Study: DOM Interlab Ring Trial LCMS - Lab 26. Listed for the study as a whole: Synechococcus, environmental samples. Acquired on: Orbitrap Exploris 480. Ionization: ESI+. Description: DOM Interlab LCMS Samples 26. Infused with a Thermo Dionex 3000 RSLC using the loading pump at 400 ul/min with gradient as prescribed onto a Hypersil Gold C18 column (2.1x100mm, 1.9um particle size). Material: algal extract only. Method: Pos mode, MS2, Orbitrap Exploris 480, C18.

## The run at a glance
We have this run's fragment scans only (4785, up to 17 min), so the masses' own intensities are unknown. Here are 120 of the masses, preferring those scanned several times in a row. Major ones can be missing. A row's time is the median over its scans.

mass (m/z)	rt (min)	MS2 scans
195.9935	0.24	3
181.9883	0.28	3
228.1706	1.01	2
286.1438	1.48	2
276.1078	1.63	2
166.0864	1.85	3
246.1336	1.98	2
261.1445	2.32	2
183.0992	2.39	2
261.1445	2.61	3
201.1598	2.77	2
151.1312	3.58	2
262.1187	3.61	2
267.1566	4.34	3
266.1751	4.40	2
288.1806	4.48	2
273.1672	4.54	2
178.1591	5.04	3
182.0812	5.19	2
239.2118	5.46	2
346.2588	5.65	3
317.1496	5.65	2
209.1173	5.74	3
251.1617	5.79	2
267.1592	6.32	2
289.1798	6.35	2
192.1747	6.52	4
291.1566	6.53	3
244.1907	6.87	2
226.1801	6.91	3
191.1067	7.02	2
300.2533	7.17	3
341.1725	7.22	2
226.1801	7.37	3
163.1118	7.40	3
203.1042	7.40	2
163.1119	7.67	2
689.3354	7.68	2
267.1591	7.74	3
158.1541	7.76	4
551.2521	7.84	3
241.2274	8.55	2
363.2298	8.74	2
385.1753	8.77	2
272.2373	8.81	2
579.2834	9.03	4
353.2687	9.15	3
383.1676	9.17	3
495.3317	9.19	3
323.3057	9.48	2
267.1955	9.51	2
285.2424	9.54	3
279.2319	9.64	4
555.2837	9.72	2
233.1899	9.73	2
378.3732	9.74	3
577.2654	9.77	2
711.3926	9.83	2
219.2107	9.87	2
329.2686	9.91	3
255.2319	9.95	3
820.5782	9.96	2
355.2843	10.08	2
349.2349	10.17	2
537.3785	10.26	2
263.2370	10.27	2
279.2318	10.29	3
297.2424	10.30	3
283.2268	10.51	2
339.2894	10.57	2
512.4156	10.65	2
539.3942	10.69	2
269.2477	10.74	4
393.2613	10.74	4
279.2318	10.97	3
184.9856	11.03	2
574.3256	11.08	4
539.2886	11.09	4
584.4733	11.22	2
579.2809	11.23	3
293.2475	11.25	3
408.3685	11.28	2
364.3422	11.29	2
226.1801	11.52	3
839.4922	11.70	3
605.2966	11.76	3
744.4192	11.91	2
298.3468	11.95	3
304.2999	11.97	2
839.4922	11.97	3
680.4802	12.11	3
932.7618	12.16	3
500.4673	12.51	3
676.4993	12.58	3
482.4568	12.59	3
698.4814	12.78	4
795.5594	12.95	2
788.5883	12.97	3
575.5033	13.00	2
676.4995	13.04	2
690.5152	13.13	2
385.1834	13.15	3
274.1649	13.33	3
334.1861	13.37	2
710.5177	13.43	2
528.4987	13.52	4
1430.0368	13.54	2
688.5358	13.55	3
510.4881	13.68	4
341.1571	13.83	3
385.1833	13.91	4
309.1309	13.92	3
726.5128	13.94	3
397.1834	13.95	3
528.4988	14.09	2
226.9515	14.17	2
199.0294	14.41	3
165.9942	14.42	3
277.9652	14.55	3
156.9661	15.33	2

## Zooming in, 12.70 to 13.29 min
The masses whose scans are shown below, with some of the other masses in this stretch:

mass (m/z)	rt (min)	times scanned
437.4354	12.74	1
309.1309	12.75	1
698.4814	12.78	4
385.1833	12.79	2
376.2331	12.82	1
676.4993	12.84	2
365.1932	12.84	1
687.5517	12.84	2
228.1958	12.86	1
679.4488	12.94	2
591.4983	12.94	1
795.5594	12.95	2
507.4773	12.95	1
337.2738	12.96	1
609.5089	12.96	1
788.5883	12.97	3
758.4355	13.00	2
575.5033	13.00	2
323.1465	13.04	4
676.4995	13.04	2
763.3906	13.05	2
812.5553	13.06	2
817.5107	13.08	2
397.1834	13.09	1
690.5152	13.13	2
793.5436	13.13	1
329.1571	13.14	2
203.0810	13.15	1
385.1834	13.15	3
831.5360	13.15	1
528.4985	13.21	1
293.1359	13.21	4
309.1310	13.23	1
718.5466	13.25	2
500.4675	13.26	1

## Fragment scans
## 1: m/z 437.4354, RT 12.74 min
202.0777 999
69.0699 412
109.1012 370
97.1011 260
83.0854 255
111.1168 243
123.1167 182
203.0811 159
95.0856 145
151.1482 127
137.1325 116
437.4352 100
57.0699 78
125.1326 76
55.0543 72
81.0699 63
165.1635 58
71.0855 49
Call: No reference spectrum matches. Formula: undetermined. Fragments with one fitting formula: 165.1635 C12H21+, 151.1482 C11H19+, 137.1325 C10H17+, 125.1326 C9H17+, 123.1167 C9H15+, 111.1168 C8H15+, 109.1012 C8H13+, 97.1011 C7H13+, 95.0856 C7H11+, 83.0854 C6H11+, 81.0699 C6H9+, 69.0699 C5H9+, 57.0699 C4H9+, 55.0543 C4H7+.

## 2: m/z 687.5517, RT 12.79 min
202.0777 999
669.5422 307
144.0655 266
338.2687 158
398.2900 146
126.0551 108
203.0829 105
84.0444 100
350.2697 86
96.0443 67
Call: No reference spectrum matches. Formula: undetermined. Mass differences fit H2O to 669.5422. Fragments with one fitting formula: 144.0655 C6H10NO3+, 126.0551 C6H8NO2+, 96.0443 C5H6NO+, 84.0444 C4H6NO+.

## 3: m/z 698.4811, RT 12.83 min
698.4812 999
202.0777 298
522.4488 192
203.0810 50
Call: Ion C36H69NNaO10+, likely [M+Na]+ of C36H69NO10; structure open. This ion alone may not settle the call. Estimated probability 0.88.
Annotated peaks:
  522.4488 C30H61NNaO4+
  698.4812 precursor

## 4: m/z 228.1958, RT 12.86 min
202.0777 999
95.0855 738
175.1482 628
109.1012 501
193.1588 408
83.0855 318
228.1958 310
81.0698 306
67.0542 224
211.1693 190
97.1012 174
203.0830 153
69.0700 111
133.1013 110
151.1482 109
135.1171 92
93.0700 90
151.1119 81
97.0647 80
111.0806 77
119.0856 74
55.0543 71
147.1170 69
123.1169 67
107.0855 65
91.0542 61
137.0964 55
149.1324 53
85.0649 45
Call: The ion is C13H26NO2+. Estimated probability 1.00.
Annotated peaks:
  55.0543 C4H7+
  67.0542 C5H7+
  69.0700 C5H9+
  81.0698 C6H9+
  83.0855 C6H11+
  85.0649 C5H9O+
  91.0542 C7H7+
  93.0700 C7H9+
  95.0855 C7H11+
  97.0647 C6H9O+
  97.1012 C7H13+
  107.0855 C8H11+
  109.1012 C8H13+
  111.0806 C7H11O+
  119.0856 C9H11+
  123.1169 C9H15+
  133.1013 C10H13+
  135.1171 C10H15+
  147.1170 C11H15+
  149.1324 C11H17+
  151.1119 C10H15O+
  151.1482 C11H19+
  175.1482 C13H19+
  193.1588 C13H21O+
  211.1693 C13H23O2+
  228.1958 precursor

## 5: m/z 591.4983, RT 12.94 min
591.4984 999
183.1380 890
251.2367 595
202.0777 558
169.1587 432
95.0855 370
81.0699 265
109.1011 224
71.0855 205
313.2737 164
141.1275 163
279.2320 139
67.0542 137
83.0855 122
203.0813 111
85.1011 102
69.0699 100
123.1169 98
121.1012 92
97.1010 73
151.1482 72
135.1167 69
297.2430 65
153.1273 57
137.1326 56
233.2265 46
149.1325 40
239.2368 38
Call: Ion formula probably C37H67O5+. Estimated probability 0.65.
Annotated peaks:
  67.0542 C5H7+
  69.0699 C5H9+
  71.0855 C5H11+
  81.0699 C6H9+
  83.0855 C6H11+
  85.1011 C6H13+
  95.0855 C7H11+
  97.1010 C7H13+
  109.1011 C8H13+
  121.1012 C9H13+
  123.1169 C9H15+
  135.1167 C10H15+
  137.1326 C10H17+
  141.1275 C9H17O+
  149.1325 C11H17+
  151.1482 C11H19+
  153.1273 C10H17O+
  169.1587 C11H21O+
  183.1380 C11H19O2+
  233.2265 C17H29+
  239.2368 C16H31O+
  251.2367 C17H31O+
  279.2320 C18H31O2+
  297.2430 C18H33O3+
  313.2737 C19H37O3+
  591.4984 precursor

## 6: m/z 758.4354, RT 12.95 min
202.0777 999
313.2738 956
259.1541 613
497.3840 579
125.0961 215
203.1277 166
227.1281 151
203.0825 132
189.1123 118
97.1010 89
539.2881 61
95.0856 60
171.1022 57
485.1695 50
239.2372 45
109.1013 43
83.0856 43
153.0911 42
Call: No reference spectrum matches. Formula: undetermined. Fragments with one fitting formula: 125.0961 C8H13O+, 97.1010 C7H13+, 95.0856 C7H11+.

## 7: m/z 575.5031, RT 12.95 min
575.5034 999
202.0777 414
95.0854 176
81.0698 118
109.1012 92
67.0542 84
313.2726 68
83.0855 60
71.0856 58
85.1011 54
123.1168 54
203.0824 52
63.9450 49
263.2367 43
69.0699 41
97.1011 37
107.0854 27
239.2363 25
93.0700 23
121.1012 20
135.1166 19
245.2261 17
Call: Ion formula probably C37H67O4+. This spectrum alone may not be enough to confirm it. Estimated probability 0.68.
Annotated peaks:
  67.0542 C5H7+
  69.0699 C5H9+
  71.0856 C5H11+
  81.0698 C6H9+
  83.0855 C6H11+
  85.1011 C6H13+
  93.0700 C7H9+
  95.0854 C7H11+
  97.1011 C7H13+
  107.0854 C8H11+
  109.1012 C8H13+
  121.1012 C9H13+
  123.1168 C9H15+
  135.1166 C10H15+
  239.2363 C16H31O+
  245.2261 C18H29+
  263.2367 C18H31O+
  575.5034 precursor

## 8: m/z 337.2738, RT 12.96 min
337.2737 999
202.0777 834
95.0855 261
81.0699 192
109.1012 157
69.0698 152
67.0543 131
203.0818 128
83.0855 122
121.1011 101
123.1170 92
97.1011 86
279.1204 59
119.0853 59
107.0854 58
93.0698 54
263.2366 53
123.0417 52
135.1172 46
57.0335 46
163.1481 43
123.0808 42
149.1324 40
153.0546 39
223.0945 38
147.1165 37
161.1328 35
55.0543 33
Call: The ion is C21H37O3+. Estimated probability 1.00.
Annotated peaks:
  55.0543 C4H7+
  57.0335 C3H5O+
  67.0543 C5H7+
  69.0698 C5H9+
  81.0699 C6H9+
  83.0855 C6H11+
  93.0698 C7H9+
  95.0855 C7H11+
  97.1011 C7H13+
  107.0854 C8H11+
  109.1012 C8H13+
  119.0853 C9H11+
  121.1011 C9H13+
  123.0808 C8H11O+
  123.1170 C9H15+
  135.1172 C10H15+
  147.1165 C11H15+
  149.1324 C11H17+
  153.0546 C8H9O3+
  161.1328 C12H17+
  163.1481 C12H19+
  263.2366 C18H31O+
  337.2737 precursor

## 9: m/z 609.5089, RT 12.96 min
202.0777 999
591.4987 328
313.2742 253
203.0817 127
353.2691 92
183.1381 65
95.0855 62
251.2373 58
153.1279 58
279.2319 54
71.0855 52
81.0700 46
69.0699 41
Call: The ion is C37H69O6+.

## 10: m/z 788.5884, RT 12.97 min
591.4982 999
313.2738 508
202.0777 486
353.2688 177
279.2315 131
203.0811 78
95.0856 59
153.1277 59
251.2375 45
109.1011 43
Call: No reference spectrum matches. Formula: undetermined. Fragments with one fitting formula: 153.1277 C10H17O+, 95.0856 C7H11+.

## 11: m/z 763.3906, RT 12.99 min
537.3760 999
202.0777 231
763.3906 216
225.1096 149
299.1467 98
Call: Tentatively the lipid SQDG 26:1;O2 (C35H64O14S, [M+Na]+). Estimated probability 0.51.
Annotated peaks:
  225.1096 C10H18NaO4+
  537.3760 C29H54NaO7+
  763.3906 precursor

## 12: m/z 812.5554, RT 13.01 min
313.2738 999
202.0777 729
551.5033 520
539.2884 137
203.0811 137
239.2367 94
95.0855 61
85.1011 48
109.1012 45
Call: [M+NH4]+ of SQDG 16:0_16:0, C41H78O12S (rule-based lipid annotation).
Annotated peaks:
  85.1011 C6H13+
  95.0855 C7H11+
  109.1012 C8H13+
  239.2367 C16H31O+
  313.2738 C19H37O3+
  539.2884 C25H47O10S+
  551.5033 C35H67O4+

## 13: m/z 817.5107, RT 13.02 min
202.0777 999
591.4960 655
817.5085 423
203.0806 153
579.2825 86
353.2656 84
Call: Tentatively the lipid SQDG 32:0 (C41H78O12S, [M+Na]+). Estimated probability 0.62.
Annotated peaks:
  353.2656 C19H38NaO4+
  591.4960 C35H68NaO5+
  817.5085 precursor

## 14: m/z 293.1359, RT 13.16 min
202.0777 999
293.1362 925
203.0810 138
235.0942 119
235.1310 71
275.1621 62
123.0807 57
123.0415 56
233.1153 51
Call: Ion formula probably C14H22NaO5+. This spectrum alone may not be enough to confirm it.

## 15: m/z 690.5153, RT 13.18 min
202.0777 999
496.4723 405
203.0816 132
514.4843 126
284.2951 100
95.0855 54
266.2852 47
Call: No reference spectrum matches. Formula: undetermined. Mass differences fit C6H8O6 to 514.4843. Fragments with one fitting formula: 95.0855 C7H11+.

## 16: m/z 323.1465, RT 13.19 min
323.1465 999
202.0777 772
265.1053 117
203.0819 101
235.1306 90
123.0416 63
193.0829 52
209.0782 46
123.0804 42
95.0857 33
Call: Ion formula probably C15H24NaO6+.

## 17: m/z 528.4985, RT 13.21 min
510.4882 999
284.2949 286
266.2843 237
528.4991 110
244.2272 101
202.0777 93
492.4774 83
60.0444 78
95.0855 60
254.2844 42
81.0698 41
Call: The ion is C32H66NO4+. Estimated probability 1.00. Class: Sphingolipids.
Annotated peaks:
  60.0444 C2H6NO+
  81.0698 C6H9+
  95.0855 C7H11+
  244.2272 C14H30NO2+
  254.2844 C17H36N+
  266.2843 C18H36N+
  284.2949 C18H38NO+
  492.4774 C32H62NO2+
  510.4882 C32H64NO3+
  528.4991 precursor

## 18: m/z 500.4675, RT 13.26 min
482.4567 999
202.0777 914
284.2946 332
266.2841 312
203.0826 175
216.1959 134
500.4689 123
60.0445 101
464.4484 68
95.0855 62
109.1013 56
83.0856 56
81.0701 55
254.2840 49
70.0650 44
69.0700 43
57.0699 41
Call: The ion is C30H62NO4+. Estimated probability 1.00. Class: Sphingolipids.
Annotated peaks:
  57.0699 C4H9+
  60.0445 C2H6NO+
  69.0700 C5H9+
  70.0650 C4H8N+
  81.0701 C6H9+
  83.0856 C6H11+
  95.0855 C7H11+
  109.1013 C8H13+
  216.1959 C12H26NO2+
  254.2840 C17H36N+
  266.2841 C18H36N+
  284.2946 C18H38NO+
  482.4567 C30H60NO3+
  500.4689 precursor

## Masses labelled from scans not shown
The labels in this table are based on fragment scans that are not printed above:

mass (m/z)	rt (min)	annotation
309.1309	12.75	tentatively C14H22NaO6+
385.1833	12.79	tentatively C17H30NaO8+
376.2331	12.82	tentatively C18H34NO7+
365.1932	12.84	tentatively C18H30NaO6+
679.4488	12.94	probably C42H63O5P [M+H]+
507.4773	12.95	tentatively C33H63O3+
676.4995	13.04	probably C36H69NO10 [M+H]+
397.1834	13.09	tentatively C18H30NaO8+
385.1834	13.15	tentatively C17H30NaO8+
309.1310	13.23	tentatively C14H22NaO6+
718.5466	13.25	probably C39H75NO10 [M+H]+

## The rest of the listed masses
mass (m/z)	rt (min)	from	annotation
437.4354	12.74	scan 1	unknown
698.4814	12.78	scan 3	probably C36H69NO10 [M+Na]+
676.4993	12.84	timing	probably [M+H]+ of the molecule that gives 698.4814 (C36H69NO10)
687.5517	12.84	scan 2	unknown
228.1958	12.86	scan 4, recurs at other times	C13H26NO2+ (perhaps background, or a peak's tail)
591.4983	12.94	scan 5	tentatively C37H67O5+
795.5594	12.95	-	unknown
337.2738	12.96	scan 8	C21H37O3+
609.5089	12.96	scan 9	probably C37H69O6+
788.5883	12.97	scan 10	unknown
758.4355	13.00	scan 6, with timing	probably [M+NH4]+ of the molecule that gives 763.3906 (tentatively SQDG 26:1;O2)
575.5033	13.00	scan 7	tentatively C37H67O4+
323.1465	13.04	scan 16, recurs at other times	tentatively C15H24NaO6+ (perhaps background, or a peak's tail)
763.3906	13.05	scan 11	tentatively SQDG 26:1;O2, C35H64O14S [M+Na]+
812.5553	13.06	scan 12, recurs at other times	SQDG 16:0_16:0, C41H78O12S [M+NH4]+ (perhaps background, or a peak's tail)
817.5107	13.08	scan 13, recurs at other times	tentatively SQDG 32:0, C41H78O12S [M+Na]+ (perhaps background, or a peak's tail)
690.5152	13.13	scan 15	unknown
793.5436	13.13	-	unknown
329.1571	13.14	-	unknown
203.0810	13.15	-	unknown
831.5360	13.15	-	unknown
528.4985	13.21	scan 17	C32H66NO4+
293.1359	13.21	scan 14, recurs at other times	tentatively C14H22NaO5+ (perhaps background, or a peak's tail)
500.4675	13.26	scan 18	C30H62NO4+

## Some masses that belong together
- At 12.78 min, 2 masses probably come from one molecule, C36H69NO10: 698.4814 [M+Na]+ and 676.4993 [M+H]+.
- At 13.05 min, 2 masses probably come from one molecule, tentatively SQDG 26:1;O2 (C35H64O14S): 763.3906 [M+Na]+ and 758.4355 [M+NH4]+.